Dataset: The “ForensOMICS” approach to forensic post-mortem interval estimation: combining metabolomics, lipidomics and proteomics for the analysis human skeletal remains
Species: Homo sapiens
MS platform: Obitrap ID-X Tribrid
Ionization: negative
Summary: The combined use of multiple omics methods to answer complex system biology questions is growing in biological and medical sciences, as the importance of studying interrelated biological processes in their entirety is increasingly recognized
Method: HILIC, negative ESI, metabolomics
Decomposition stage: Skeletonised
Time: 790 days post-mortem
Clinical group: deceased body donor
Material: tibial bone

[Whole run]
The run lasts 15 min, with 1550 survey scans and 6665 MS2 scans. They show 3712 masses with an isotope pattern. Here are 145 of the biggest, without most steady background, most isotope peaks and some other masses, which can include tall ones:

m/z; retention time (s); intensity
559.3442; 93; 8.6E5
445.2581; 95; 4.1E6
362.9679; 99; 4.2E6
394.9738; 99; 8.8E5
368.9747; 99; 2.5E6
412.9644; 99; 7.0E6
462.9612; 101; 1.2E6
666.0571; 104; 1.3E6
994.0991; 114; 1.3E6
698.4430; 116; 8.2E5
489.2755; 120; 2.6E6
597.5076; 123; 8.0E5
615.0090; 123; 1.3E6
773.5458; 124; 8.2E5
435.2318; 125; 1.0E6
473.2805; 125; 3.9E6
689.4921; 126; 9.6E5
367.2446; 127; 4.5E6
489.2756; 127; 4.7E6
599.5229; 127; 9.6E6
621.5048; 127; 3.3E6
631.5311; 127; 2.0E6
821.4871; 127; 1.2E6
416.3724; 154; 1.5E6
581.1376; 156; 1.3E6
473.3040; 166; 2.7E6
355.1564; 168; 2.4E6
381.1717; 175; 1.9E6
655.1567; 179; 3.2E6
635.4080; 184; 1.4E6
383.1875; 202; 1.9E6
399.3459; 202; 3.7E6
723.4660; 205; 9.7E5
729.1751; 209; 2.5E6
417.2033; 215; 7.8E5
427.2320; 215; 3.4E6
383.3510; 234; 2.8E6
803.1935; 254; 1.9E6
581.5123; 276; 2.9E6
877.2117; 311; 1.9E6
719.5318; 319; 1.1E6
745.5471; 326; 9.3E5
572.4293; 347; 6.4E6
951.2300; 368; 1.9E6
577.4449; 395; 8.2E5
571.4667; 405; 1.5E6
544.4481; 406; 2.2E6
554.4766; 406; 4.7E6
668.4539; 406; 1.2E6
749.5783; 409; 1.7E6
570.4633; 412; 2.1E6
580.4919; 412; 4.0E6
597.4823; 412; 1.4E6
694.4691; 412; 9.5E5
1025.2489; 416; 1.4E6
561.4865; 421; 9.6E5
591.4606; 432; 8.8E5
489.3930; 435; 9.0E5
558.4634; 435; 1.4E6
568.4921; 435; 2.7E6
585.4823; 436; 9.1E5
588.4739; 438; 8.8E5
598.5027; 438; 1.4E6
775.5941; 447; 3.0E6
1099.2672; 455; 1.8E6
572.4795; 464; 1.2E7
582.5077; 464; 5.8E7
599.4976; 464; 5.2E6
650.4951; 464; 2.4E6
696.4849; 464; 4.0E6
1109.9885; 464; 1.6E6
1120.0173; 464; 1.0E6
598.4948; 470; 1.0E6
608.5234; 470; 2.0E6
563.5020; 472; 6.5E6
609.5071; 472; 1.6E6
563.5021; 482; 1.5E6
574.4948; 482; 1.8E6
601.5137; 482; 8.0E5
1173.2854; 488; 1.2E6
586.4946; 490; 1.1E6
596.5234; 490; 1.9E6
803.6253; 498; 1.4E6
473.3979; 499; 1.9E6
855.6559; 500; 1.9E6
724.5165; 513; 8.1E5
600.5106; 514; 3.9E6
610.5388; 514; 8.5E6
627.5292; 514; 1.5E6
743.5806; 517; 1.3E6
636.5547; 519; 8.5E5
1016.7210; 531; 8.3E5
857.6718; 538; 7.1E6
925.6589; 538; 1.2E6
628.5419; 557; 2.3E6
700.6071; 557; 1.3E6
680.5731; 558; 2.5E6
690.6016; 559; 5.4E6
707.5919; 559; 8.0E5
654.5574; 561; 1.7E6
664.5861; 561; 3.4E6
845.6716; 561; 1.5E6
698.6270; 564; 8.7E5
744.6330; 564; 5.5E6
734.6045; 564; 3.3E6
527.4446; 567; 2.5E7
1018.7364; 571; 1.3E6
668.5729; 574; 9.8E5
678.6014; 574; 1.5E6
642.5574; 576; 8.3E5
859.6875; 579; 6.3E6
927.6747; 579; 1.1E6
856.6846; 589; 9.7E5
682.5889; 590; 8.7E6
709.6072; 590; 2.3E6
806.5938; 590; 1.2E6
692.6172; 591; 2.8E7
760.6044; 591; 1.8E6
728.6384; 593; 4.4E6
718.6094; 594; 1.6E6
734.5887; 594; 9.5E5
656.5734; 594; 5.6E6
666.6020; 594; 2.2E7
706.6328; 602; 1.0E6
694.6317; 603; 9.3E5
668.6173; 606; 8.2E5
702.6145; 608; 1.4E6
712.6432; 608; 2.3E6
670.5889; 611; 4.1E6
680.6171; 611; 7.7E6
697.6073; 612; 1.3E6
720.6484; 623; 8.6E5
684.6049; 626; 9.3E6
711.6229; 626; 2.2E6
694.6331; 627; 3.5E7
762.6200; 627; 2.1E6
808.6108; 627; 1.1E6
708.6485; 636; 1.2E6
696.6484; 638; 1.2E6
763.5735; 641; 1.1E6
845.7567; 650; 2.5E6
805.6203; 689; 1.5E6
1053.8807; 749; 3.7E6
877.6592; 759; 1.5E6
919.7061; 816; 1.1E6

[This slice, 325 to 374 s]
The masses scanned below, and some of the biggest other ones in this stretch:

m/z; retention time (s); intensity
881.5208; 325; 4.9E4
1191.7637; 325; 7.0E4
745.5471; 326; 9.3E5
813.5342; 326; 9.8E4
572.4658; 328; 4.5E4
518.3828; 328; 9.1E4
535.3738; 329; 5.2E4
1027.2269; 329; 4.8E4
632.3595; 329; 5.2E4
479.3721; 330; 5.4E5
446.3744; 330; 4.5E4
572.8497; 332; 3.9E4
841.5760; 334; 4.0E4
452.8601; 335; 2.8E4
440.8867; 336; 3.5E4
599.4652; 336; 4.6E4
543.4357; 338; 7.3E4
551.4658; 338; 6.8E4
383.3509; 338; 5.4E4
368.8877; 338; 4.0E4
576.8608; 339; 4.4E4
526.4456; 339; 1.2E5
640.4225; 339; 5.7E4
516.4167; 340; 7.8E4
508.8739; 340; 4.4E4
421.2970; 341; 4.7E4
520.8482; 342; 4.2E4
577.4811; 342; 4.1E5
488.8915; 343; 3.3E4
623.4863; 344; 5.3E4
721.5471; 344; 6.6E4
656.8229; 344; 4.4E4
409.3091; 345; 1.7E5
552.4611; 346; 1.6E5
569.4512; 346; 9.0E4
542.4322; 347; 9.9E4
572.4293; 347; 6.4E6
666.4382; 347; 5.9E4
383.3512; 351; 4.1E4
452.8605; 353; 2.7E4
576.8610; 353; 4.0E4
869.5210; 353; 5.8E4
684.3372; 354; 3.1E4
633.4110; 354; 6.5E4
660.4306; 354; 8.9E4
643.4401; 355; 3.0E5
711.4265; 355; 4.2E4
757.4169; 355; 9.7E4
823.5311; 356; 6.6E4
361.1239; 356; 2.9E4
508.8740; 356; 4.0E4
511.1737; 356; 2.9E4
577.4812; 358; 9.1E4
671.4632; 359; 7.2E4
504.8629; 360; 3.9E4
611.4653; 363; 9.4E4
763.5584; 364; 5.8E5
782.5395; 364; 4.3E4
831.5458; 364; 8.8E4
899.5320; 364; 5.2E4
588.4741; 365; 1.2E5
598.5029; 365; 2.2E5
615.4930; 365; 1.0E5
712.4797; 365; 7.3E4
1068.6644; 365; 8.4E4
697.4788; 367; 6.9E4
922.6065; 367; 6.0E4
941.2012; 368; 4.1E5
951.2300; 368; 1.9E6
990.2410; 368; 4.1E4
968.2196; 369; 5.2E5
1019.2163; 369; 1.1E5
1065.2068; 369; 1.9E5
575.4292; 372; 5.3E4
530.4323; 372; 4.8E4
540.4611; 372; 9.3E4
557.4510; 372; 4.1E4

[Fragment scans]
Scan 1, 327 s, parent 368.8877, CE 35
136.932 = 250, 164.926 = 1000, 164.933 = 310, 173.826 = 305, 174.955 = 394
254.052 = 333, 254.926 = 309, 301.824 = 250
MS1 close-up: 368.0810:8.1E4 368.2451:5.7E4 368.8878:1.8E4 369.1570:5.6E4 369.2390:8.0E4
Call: Reads as inorganic or metal-containing ion. The spectrum may be mixed.

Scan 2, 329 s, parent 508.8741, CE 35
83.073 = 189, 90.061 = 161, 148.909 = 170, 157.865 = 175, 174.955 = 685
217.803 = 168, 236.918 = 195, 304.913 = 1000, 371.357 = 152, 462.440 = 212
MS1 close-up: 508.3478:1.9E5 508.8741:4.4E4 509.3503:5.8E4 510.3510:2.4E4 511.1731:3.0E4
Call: Reads as inorganic or metal-containing ion. The spectrum may be mixed.

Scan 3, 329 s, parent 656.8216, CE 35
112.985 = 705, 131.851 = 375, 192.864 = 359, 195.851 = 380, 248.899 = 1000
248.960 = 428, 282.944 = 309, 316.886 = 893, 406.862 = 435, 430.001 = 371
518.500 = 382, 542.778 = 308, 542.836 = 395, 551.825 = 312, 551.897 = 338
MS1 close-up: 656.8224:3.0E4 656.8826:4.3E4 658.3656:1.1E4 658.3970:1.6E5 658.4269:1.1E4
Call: Reads as inorganic or metal-containing ion. The spectrum may be mixed.

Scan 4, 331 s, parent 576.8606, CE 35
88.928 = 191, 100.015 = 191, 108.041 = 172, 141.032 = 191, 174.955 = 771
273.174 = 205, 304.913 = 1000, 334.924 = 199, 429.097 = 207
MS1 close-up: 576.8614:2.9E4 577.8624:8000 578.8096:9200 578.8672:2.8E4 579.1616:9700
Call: Reads as inorganic or metal-containing ion. A better scan would help confirm this.

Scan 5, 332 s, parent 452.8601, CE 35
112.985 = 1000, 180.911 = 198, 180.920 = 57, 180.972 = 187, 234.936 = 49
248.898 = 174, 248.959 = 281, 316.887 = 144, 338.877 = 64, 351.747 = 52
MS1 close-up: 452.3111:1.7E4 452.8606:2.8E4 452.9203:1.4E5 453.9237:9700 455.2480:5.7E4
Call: Reads as inorganic or metal-containing ion. The spectrum may be mixed.

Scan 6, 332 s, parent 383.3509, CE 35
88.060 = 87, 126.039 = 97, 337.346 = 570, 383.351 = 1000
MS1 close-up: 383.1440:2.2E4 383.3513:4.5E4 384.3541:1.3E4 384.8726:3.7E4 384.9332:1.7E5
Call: Best ion formula, uncertain: C24H47O3-. Likely class: Fatty Acyls.
Peak assignments:
  337.346 C23H45O- loss of CH2O2
  383.351 C24H47O3- precursor

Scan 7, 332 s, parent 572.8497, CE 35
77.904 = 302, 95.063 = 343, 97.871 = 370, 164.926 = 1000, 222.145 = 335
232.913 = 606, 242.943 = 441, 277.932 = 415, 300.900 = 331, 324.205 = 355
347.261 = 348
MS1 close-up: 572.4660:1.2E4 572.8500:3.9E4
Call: Reads as inorganic or metal-containing ion.

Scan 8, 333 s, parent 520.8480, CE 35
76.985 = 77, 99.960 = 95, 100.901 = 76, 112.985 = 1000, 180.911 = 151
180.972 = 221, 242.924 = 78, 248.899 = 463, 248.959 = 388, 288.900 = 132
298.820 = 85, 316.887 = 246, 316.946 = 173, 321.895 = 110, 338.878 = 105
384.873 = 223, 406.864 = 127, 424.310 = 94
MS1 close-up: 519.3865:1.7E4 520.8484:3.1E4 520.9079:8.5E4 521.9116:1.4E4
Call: Reads as inorganic or metal-containing ion. The spectrum may be mixed.

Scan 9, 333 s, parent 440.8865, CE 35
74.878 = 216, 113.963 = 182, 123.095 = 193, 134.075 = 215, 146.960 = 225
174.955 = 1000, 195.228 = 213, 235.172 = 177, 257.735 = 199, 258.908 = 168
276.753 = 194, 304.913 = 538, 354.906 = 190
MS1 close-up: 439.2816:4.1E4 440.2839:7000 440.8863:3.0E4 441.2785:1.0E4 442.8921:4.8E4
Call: Reads as inorganic or metal-containing ion.

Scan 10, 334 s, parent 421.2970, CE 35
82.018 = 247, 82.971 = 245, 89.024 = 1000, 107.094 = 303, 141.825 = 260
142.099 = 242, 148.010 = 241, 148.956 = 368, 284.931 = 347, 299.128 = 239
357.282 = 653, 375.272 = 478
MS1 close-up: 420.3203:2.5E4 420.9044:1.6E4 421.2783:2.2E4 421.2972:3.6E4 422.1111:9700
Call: Mass differences fit CH2O2 + H2O to 357.282. The spectrum may be mixed.

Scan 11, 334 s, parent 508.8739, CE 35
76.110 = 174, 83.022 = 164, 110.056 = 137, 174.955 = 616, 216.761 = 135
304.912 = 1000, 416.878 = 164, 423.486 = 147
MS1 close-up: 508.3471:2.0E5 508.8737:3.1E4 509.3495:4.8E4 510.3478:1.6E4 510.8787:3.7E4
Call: Reads as inorganic or metal-containing ion. The spectrum may be mixed.

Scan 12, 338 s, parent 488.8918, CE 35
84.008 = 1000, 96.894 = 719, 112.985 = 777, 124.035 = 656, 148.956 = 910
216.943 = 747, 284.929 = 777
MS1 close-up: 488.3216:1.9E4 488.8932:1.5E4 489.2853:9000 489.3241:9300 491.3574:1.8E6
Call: Reads as inorganic or metal-containing ion. The spectrum may be mixed.

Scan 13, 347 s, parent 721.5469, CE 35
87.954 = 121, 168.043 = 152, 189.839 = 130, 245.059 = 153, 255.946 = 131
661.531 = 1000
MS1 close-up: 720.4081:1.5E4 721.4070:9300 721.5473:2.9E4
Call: SM 32:0;O2, C37H77N2O6P, [M+HCOO]-; sphingomyelin by its class-specific fragments.

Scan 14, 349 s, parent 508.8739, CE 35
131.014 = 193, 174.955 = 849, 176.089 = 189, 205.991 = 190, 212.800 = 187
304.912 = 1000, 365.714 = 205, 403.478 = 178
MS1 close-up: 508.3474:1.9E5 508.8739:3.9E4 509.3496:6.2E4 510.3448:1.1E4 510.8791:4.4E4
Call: Reads as inorganic or metal-containing ion. The spectrum may be mixed.

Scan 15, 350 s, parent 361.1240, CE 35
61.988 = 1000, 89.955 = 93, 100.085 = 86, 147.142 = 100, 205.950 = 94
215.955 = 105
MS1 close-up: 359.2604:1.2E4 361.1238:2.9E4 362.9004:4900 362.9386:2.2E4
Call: Formula candidates: C14H21N2O9- 0.11.

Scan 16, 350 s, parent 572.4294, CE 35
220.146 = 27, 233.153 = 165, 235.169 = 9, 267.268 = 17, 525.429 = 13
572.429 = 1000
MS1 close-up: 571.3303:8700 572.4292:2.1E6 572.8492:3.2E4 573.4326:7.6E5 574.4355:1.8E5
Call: Best ion formula, uncertain: C35H58NO5-.
Peak assignments:
  233.153 C15H21O2-
  235.169 C15H23O2-
  267.268 C18H35O-
  572.429 C35H58NO5- precursor

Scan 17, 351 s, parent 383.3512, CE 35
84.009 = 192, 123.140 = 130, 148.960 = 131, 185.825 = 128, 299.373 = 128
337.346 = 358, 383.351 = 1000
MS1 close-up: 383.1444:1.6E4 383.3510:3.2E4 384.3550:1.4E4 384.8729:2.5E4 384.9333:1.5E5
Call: Best ion formula, uncertain: C24H47O3-. A better scan would help confirm this.

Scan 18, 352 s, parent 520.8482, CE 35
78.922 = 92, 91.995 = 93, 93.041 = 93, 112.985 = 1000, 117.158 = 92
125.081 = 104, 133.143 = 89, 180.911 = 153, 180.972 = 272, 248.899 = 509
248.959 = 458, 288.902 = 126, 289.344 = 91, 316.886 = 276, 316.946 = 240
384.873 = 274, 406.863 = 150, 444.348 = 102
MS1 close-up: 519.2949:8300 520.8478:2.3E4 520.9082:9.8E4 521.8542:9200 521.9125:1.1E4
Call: Reads as inorganic or metal-containing ion. The spectrum may be mixed.

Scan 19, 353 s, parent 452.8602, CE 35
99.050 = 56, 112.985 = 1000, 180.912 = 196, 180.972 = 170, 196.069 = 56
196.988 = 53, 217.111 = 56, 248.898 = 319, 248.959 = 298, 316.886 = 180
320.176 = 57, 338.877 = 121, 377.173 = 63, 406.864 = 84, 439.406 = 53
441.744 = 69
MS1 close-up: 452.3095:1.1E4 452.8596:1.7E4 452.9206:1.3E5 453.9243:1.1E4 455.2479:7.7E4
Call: Reads as inorganic or metal-containing ion. The spectrum may be mixed.

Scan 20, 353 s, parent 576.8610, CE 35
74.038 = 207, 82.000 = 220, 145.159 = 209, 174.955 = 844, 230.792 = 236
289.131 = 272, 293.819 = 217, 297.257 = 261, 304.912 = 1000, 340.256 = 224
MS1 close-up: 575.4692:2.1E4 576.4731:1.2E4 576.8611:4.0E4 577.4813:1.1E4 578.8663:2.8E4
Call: Reads as inorganic or metal-containing ion. A better scan would help confirm this.

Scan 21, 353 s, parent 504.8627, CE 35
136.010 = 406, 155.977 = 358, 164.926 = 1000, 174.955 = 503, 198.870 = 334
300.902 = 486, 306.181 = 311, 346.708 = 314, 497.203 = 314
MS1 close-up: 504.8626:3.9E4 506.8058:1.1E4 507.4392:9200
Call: Reads as inorganic or metal-containing ion.

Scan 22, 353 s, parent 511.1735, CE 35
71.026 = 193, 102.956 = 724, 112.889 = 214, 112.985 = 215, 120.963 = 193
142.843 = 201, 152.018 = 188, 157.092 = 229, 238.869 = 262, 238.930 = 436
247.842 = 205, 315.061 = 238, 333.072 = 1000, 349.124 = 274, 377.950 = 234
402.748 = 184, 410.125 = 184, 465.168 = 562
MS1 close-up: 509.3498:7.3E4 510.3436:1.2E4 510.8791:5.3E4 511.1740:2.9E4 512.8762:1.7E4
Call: Mass differences fit CH2O2 to 465.168. The spectrum may be mixed.

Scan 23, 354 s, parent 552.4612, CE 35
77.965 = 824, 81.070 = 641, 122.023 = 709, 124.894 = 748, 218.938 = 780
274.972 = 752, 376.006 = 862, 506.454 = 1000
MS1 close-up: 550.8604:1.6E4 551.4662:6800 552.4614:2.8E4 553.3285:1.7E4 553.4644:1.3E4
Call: Best ion formula, uncertain: C33H62NO5-. Much of the strong signal is not assigned to this ion.

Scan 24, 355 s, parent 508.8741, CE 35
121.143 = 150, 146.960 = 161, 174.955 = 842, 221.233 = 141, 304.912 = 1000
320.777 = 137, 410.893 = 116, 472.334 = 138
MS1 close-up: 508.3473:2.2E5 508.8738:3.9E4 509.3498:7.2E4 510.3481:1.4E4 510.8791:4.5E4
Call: Reads as inorganic or metal-containing ion. The spectrum may be mixed.

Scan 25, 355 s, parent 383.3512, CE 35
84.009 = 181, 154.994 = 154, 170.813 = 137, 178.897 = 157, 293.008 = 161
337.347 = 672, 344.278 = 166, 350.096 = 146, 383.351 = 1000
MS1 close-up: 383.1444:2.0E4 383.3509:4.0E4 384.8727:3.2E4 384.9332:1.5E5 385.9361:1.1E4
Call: Best ion formula, uncertain: C24H47O3-. A better scan would help confirm this.

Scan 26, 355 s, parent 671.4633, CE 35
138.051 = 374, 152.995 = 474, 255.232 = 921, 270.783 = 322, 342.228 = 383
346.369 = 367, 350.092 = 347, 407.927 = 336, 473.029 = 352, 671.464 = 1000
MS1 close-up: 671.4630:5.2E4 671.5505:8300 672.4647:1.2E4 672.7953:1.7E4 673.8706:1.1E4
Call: The ion is C37H68O8P-. A better scan would help confirm this.

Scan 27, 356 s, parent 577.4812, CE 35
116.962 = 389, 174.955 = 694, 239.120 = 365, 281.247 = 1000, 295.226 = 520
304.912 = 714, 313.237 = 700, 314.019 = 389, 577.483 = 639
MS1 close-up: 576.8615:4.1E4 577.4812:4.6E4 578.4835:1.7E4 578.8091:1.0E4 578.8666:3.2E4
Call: C36H65O5-; most likely C36H66O5 as [M-H]-. No structure assigned.

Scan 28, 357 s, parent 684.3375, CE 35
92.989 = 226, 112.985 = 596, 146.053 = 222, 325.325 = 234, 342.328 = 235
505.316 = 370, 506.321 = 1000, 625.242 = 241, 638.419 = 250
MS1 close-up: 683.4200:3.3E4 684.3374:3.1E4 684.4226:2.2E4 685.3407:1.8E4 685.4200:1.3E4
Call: Formula candidates: C42H48F2NO3S- 0.16; C39H49F3NO4S- 0.08.

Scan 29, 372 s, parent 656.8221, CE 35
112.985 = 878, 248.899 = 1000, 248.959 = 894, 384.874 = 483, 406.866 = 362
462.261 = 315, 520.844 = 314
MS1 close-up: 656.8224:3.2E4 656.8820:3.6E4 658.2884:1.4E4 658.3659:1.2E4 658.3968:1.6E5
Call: Reads as inorganic or metal-containing ion. The spectrum may be mixed.

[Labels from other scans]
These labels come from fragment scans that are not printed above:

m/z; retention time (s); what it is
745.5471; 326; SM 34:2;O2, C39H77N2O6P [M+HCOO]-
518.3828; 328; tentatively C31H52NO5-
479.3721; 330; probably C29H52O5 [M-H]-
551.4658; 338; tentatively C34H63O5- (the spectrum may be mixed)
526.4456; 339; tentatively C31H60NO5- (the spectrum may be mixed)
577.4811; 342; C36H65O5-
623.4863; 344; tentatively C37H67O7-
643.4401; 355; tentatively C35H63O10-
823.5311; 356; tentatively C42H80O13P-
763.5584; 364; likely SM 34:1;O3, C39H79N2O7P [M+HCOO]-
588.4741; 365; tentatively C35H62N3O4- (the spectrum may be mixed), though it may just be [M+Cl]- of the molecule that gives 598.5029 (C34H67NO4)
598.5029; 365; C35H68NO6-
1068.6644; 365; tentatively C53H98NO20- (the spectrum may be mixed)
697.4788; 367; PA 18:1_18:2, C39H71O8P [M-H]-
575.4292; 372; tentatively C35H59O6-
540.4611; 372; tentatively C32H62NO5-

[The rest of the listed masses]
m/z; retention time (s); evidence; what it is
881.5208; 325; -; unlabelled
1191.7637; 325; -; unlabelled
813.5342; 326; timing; probably [M+HCOO+HCOONa]- of the molecule that gives 745.5471 (SM 34:2;O2)
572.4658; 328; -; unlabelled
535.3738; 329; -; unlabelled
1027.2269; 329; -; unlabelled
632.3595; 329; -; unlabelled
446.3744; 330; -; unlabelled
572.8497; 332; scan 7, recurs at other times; probably an inorganic or metal-containing ion (perhaps background, or a peak's tail)
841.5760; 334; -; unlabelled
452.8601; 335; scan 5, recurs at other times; probably an inorganic or metal-containing ion (perhaps background, or a peak's tail)
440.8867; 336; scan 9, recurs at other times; probably an inorganic or metal-containing ion (perhaps background, or a peak's tail)
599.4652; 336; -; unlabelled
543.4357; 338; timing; probably [M+NO3]- of the molecule that gives 526.4456 (tentatively C30H59NO3)
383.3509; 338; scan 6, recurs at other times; tentatively C24H47O3- (perhaps background, or a peak's tail)
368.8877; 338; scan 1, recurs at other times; probably an inorganic or metal-containing ion (perhaps background, or a peak's tail)
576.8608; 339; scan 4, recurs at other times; probably an inorganic or metal-containing ion (perhaps background, or a peak's tail)
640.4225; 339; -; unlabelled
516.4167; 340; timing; probably [M+Cl]- of the molecule that gives 526.4456 (tentatively C30H59NO3)
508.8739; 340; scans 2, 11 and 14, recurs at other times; probably an inorganic or metal-containing ion (perhaps background, or a peak's tail)
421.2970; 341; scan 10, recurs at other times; unlabelled (perhaps background, or a peak's tail)
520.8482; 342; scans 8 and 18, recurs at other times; probably an inorganic or metal-containing ion (perhaps background, or a peak's tail)
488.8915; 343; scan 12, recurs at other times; probably an inorganic or metal-containing ion (perhaps background, or a peak's tail)
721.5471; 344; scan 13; SM 32:0;O2, C37H77N2O6P [M+HCOO]-
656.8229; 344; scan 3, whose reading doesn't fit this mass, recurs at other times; unlabelled (perhaps background, or a peak's tail)
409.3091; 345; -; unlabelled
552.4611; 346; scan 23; tentatively C33H62NO5- (the spectrum may be mixed), which with 542.4322 and 569.4512 fits [M+HCOO]- of C32H61NO3
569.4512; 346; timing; probably [M+NO3]- of the molecule that gives 552.4611 (tentatively C32H61NO3)
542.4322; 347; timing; probably [M+Cl]- of the molecule that gives 552.4611 (tentatively C32H61NO3)
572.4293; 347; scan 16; tentatively C35H58NO5-
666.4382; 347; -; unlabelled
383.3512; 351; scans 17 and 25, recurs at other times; tentatively C24H47O3- (perhaps background, or a peak's tail)
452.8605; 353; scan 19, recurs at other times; probably an inorganic or metal-containing ion (perhaps background, or a peak's tail)
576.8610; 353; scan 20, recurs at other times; probably an inorganic or metal-containing ion (perhaps background, or a peak's tail)
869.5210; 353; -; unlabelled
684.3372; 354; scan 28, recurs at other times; unlabelled (perhaps background, or a peak's tail)
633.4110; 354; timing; probably [M+Cl]- of the molecule that gives 643.4401 (tentatively C34H62O8)
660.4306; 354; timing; probably [M+NO3]- of the molecule that gives 643.4401 (tentatively C34H62O8)
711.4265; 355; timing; probably [M+HCOO+HCOONa]- of the molecule that gives 643.4401 (tentatively C34H62O8)
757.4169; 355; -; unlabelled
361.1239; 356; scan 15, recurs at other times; unlabelled (perhaps background, or a peak's tail)
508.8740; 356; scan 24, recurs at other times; probably an inorganic or metal-containing ion (perhaps background, or a peak's tail)
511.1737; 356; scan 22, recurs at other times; unlabelled (perhaps background, or a peak's tail)
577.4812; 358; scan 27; probably C36H66O5 [M-H]-
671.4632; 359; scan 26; probably C37H68O8P-
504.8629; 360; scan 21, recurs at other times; probably an inorganic or metal-containing ion (perhaps background, or a peak's tail)
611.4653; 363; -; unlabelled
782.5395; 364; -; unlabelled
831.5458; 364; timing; probably [M+HCOO+HCOONa]- of the molecule that gives 763.5584 (likely SM 34:1;O3)
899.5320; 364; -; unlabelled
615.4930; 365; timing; probably [M+NO3]- of the molecule that gives 598.5029 (C34H67NO4)
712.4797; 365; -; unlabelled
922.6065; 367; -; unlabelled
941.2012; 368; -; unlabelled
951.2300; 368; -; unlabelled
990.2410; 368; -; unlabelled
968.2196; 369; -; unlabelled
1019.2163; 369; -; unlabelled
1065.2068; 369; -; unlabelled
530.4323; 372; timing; probably [M+Cl]- of the molecule that gives 540.4611 (tentatively C31H61NO3)
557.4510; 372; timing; probably [M+NO3]- of the molecule that gives 540.4611 (tentatively C31H61NO3)

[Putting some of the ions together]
- At 326 s, 2 masses probably come from one molecule, SM 34:2;O2 (C39H77N2O6P): 745.5471 [M+HCOO]- and 813.5342 [M+HCOO+HCOONa]-.
- At 339 s, 3 masses probably come from one molecule, C30H59NO3: 526.4456 [M+HCOO]-, 516.4167 [M+Cl]- and 543.4357 [M+NO3]-.
- At 346 s, 3 masses probably come from one molecule, C32H61NO3: 552.4611 [M+HCOO]-, 542.4322 [M+Cl]- and 569.4512 [M+NO3]-.
- At 355 s, 4 masses probably come from one molecule, C34H62O8: 643.4401 [M+HCOO]-, 633.4110 [M+Cl]-, 660.4306 [M+NO3]- and 711.4265 [M+HCOO+HCOONa]-.
- At 364 s, 2 masses probably come from one molecule, likely SM 34:1;O3 (C39H79N2O7P): 763.5584 [M+HCOO]- and 831.5458 [M+HCOO+HCOONa]-.
- At 365 s, 2 masses probably come from one molecule, C34H67NO4: 598.5029 [M+HCOO]- and 615.4930 [M+NO3]-.
- At 372 s, 3 masses probably come from one molecule, C31H61NO3: 540.4611 [M+HCOO]-, 530.4323 [M+Cl]- and 557.4510 [M+NO3]-.